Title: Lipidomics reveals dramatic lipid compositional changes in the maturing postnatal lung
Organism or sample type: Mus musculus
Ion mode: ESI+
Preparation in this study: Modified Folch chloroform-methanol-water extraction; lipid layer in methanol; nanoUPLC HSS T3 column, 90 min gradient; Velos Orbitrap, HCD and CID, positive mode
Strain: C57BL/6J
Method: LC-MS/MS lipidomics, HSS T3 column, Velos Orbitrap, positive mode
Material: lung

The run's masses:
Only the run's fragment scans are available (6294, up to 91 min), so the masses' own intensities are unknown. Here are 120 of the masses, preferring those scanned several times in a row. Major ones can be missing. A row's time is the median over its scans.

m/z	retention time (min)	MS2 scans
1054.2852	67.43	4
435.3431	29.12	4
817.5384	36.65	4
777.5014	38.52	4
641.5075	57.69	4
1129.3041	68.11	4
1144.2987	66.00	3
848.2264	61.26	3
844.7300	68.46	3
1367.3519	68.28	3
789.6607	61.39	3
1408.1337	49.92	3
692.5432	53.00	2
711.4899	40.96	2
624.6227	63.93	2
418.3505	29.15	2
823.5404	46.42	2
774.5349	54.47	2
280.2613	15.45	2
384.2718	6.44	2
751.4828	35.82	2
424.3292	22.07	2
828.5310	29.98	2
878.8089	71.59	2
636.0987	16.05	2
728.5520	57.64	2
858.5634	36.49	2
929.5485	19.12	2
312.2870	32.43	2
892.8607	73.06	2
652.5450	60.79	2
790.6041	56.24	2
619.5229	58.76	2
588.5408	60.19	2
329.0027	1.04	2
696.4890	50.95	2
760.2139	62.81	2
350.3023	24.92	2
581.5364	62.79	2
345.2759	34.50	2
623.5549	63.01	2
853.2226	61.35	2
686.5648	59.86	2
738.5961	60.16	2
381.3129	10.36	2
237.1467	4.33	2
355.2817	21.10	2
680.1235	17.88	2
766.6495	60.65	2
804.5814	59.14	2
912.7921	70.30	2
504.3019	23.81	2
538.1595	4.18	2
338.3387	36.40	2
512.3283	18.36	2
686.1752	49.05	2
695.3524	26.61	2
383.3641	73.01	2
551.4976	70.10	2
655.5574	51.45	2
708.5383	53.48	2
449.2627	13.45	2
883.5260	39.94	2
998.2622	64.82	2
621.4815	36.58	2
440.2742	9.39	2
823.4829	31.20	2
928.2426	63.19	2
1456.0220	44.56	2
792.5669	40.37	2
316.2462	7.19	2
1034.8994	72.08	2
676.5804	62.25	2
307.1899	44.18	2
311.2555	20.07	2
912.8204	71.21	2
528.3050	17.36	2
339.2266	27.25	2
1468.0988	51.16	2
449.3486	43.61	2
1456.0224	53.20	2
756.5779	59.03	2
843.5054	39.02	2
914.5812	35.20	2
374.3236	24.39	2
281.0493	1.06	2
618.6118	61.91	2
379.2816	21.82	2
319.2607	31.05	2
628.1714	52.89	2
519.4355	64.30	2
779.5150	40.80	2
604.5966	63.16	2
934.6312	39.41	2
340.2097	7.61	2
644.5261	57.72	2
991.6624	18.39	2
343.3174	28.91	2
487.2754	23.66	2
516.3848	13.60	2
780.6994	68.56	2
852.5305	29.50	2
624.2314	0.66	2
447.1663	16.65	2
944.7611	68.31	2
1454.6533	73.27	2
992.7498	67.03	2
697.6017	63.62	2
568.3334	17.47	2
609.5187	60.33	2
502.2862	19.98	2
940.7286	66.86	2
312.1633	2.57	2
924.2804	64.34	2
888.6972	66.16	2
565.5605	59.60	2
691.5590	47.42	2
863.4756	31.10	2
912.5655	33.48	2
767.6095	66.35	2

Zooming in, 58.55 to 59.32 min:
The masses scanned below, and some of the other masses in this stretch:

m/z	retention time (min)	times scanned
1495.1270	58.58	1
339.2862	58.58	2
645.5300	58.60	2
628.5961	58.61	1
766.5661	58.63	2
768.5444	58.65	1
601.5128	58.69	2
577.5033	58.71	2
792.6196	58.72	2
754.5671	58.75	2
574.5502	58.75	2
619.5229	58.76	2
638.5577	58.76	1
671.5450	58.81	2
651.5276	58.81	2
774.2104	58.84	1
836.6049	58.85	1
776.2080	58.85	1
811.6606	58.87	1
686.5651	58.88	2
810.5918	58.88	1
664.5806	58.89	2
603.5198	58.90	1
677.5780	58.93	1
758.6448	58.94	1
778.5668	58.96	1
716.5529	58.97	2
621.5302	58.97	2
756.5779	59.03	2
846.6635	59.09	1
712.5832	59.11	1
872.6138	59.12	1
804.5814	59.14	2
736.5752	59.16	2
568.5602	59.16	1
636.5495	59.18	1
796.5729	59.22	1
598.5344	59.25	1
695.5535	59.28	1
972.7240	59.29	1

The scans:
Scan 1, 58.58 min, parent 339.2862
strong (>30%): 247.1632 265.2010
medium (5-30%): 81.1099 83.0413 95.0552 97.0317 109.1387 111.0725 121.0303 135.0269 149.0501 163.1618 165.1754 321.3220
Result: The ion is C21H39O3+. A better scan would help confirm this. Some main peaks are unassigned, so the spectrum may be mixed.

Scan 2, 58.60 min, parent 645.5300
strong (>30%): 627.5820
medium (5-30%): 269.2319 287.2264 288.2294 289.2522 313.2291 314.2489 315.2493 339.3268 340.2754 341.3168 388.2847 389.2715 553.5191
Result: Best ion formula, uncertain: C41H71O5+. What was isolated is the M+2 isotope of that ion.

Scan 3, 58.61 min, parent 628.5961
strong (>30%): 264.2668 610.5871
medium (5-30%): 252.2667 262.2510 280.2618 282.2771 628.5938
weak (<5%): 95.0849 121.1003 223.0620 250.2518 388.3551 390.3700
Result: Fragments are those of a ceramide. Mass fits Cer 18:1;O2/24:2, C42H79NO3, as [M+H-H2O]+.
Fragment ions:
  628.5938 precursor
  610.5871 C42H76NO+ loss of H2O
  282.2771 C18H36NO+
  280.2618 C18H34NO+
  264.2668 C18H34N+
  262.2510 C18H32N+
  252.2667 C17H34N+

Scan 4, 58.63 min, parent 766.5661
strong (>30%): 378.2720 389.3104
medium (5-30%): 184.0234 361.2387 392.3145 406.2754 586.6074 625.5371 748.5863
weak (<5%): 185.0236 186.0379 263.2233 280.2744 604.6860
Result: Best ion formula, uncertain: C44H81NO7P+. Some main peaks are unassigned, so the spectrum may be mixed.

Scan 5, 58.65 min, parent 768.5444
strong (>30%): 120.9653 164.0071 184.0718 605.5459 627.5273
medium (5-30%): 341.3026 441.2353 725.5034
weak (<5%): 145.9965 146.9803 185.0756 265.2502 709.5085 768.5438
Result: The ion is C41H80NNaO8P+. Likely class: Glycerophospholipids.
Fragment ions:
  768.5438 precursor
  725.5034 C39H75NaO8P+ loss of C2H5N
  627.5273 C39H72NaO4+ loss of C2H8NO4P
  441.2353 C21H39NaO6P+
  341.3026 C21H41O3+
  164.0071 C2H8NNaO4P+
  145.9965 C2H6NNaO3P+

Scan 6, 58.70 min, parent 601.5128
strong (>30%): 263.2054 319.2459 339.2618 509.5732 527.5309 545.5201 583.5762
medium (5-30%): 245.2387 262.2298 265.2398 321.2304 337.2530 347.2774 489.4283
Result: Best ion formula, uncertain: C39H69O4+. A better scan would help confirm this. Some main peaks are unassigned, so the spectrum may be mixed.

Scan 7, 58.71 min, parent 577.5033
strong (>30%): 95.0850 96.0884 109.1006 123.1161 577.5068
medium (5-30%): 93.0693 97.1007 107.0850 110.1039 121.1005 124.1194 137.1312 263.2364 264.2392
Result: Small ions: 137.1312 C10H17+, 123.1161 C9H15+, 121.1005 C9H13+, 109.1006 C8H13+, 107.0850 C8H11+, 97.1007 C7H13+, 95.0850 C7H11+, 93.0693 C7H9+. Candidate ion formulas, none certain: C39H65N2O+, score 0.09.

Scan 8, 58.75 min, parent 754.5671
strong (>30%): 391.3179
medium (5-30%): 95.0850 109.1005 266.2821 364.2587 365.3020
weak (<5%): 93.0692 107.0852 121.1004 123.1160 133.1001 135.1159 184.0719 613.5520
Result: The ion is C43H81NO7P+. Likely class: Glycerophospholipids.
Fragment ions:
  391.3179 C25H43O3+
  365.3020 C23H41O3+
  364.2587 C18H39NO4P+
  266.2821 C18H36N+
  121.1004 C9H13+
  109.1005 C8H13+
  95.0850 C7H11+

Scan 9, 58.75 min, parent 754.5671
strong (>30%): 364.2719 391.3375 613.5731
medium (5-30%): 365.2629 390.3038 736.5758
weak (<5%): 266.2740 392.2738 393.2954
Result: The ion is C43H81NO7P+. A better scan would help confirm this.

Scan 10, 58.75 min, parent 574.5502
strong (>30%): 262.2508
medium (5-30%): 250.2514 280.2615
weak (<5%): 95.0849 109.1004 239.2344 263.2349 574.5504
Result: The ion is C38H72NO2+. Likely class: Fatty Acyls.
Fragment ions:
  574.5504 precursor
  280.2615 C18H34NO+
  262.2508 C18H32N+
  250.2514 C17H32N+
  95.0849 C7H11+

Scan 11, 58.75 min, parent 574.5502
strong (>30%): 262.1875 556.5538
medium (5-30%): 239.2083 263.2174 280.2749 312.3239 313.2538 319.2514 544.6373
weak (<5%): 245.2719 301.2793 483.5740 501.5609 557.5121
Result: The ion is C38H72NO2+. A better scan would help confirm this. Some main peaks are unassigned, so the spectrum may be mixed.

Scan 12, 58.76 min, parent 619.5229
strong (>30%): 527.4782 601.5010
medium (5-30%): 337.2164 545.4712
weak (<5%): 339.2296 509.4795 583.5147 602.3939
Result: The ion is C39H71O5+. A better scan would help confirm this. Some main peaks are unassigned, so the spectrum may be mixed.

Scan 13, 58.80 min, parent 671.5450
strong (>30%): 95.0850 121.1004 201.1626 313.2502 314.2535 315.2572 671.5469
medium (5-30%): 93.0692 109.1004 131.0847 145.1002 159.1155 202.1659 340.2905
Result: Small ions: 159.1155 C12H15+, 145.1002 C11H13+, 131.0847 C10H11+, 121.1004 C9H13+, 109.1004 C8H13+, 95.0850 C7H11+, 93.0692 C7H9+.

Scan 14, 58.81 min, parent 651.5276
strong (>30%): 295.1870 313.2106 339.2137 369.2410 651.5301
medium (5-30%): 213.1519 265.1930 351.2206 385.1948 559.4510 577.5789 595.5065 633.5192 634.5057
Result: Best ion formula, uncertain: C43H71O4+. A better scan would help confirm this.

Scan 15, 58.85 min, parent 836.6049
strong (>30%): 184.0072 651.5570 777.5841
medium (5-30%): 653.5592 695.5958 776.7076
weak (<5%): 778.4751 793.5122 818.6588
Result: Best ion formula, uncertain: C46H88NNaO8P+. Another ion of the same compound would help confirm this.

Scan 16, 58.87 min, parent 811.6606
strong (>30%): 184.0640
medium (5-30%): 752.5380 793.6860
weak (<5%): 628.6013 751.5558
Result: A weak lead: SM 42:3;O2, C47H91N2O6P, [M+H]+. Another ion of the same compound would help confirm this.

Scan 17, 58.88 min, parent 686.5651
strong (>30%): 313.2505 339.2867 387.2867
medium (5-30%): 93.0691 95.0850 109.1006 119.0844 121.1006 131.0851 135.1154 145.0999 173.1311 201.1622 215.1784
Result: Likely formula C43H72O5 ([M+NH4]+, ion C43H76NO5+). Likely class: Glycerolipids.
Fragment ions:
  387.2867 C25H39O3+
  339.2867 C21H39O3+
  313.2505 C22H33O+
  215.1784 C16H23+
  201.1622 C15H21+
  173.1311 C13H17+
  145.0999 C11H13+
  135.1154 C10H15+
  131.0851 C10H11+
  121.1006 C9H13+
  119.0844 C9H11+
  109.1006 C8H13+
  95.0850 C7H11+
  93.0691 C7H9+

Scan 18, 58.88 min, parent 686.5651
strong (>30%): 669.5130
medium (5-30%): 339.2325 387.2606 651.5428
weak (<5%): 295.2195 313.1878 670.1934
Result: The ion is C43H76NO5+. A better scan would help confirm this. Some main peaks are unassigned, so the spectrum may be mixed.

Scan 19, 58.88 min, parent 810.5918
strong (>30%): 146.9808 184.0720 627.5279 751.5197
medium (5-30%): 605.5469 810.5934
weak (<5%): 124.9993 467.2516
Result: C44H86NO8P, [M+Na]+: PC 36:1 or an isomer (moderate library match). (phosphatidylcholine).
Fragment ions:
  810.5934 precursor
  146.9808 C2H5NaO4P+

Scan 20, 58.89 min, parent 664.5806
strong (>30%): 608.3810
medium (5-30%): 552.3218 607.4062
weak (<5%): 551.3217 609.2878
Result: Best ion formula, uncertain: C41H78NO5+. Some main peaks are unassigned, so the spectrum may be mixed.

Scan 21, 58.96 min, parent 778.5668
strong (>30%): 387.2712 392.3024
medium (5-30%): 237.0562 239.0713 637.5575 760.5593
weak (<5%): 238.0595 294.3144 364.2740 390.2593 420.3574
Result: The ion is C45H81NO7P+. Likely class: Glycerophospholipids. A better scan would help confirm this.
Fragment ions:
  760.5593 C45H79NO6P+ loss of H2O

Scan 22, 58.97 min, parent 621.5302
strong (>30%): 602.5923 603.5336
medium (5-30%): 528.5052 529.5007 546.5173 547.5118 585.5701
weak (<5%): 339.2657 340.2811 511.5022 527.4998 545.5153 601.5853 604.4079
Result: Reads as inorganic or metal-containing ion.

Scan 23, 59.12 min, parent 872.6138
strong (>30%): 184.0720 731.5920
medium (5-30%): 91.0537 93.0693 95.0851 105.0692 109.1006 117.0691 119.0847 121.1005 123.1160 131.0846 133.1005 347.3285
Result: Small ions: 133.1005 C10H13+, 131.0846 C10H11+, 123.1160 C9H15+, 121.1005 C9H13+, 119.0847 C9H11+, 117.0691 C9H9+, 109.1006 C8H13+, 105.0692 C8H9+, 95.0851 C7H11+, 93.0693 C7H9+, 91.0537 C7H7+.

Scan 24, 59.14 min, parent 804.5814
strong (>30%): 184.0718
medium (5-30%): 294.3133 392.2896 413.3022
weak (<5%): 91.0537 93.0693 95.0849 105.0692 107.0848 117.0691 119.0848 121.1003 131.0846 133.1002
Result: The ion is C47H83NO7P+. Likely class: Glycerophospholipids.
Fragment ions:
  413.3022 C27H41O3+
  392.2896 C20H43NO4P+
  294.3133 C20H40N+
  184.0718 C5H15NO4P+
  95.0849 C7H11+
  93.0693 C7H9+

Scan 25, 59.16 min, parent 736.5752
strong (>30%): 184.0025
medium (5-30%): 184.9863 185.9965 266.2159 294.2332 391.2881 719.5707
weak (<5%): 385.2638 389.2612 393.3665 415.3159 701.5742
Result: Best ion formula, uncertain: C40H83NO8P+. A better scan would help confirm this.

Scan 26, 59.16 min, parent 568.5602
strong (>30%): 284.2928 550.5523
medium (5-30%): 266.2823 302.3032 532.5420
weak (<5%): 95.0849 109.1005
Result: Lipid Cer 36:0;O2 (C36H73NO3, [M+H]+); chains and positions are not fixed.
Fragment ions:
  550.5523 C36H72NO2+ loss of H2O
  532.5420 C36H70NO+ loss of 2 H2O
  302.3032 C18H40NO2+
  284.2928 C18H38NO+
  266.2823 C18H36N+

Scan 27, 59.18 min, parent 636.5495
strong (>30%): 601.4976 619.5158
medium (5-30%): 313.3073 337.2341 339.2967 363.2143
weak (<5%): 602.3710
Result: Best ion formula, uncertain: C39H74NO5+.

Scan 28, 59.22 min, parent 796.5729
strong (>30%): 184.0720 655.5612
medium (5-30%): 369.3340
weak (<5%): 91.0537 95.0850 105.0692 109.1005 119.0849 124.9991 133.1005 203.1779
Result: The ion is C45H83NO8P+. Likely class: Glycerophospholipids.
Fragment ions:
  655.5612 C43H75O4+ loss of C2H8NO4P
  369.3340 C23H45O3+
  184.0720 C5H15NO4P+
  95.0850 C7H11+

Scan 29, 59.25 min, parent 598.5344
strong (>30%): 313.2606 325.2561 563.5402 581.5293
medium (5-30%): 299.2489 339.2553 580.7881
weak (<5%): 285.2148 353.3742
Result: Best ion formula, uncertain: C36H72NO5+. A better scan would help confirm this. Some main peaks are unassigned, so the spectrum may be mixed.

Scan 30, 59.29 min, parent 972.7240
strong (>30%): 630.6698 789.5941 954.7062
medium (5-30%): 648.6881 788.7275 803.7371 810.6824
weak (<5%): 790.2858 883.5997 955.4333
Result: Best ion formula, uncertain: C54H102NO13+.

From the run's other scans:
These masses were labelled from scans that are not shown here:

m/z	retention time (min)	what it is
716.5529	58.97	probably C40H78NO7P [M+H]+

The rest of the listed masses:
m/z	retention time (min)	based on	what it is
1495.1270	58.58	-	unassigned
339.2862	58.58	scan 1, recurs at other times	probably C21H39O3+ (the spectrum may be mixed) (perhaps background, or a peak's tail)
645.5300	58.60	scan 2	perhaps an isotope peak of C41H71O5+
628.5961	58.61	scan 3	Cer 18:1;O2/24:2, C42H79NO3 [M+H-H2O]+
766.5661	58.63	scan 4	tentatively C44H81NO7P+ (the spectrum may be mixed)
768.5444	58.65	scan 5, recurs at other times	C41H80NNaO8P+ (perhaps background, or a peak's tail)
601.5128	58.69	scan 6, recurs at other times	tentatively C39H69O4+ (the spectrum may be mixed) (perhaps background, or a peak's tail)
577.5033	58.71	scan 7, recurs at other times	unassigned (perhaps background, or a peak's tail)
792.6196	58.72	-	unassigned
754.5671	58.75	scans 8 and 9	C43H81NO7P+
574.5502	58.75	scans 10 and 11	C38H72NO2+
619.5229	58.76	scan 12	probably C39H71O5+ (the spectrum may be mixed)
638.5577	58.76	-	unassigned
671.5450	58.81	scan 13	unassigned
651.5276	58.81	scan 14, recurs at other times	tentatively C43H71O4+ (perhaps background, or a peak's tail)
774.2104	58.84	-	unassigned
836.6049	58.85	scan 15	tentatively C46H88NNaO8P+
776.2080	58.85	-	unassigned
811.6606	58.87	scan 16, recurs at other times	tentatively SM 42:3;O2, C47H91N2O6P [M+H]+ (perhaps background, or a peak's tail)
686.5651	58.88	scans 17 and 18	probably C43H72O5 [M+NH4]+
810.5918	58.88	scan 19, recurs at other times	tentatively PC 36:1 or an isomer, C44H86NO8P [M+Na]+ (perhaps background, or a peak's tail)
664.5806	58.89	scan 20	tentatively C41H78NO5+ (the spectrum may be mixed)
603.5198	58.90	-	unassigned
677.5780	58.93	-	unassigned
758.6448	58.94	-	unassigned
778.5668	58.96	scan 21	probably C45H81NO7P+
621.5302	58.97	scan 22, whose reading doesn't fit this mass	unassigned
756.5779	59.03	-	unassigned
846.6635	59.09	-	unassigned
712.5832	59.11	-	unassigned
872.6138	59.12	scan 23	unassigned
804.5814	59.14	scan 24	C47H83NO7P+
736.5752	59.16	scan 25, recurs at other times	tentatively C40H83NO8P+ (perhaps background, or a peak's tail)
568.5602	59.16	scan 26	Cer 36:0;O2, C36H73NO3 [M+H]+
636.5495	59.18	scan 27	tentatively C39H74NO5+
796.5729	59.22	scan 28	C45H83NO8P+
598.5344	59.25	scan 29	tentatively C36H72NO5+ (the spectrum may be mixed)
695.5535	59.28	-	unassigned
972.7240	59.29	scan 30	tentatively C54H102NO13+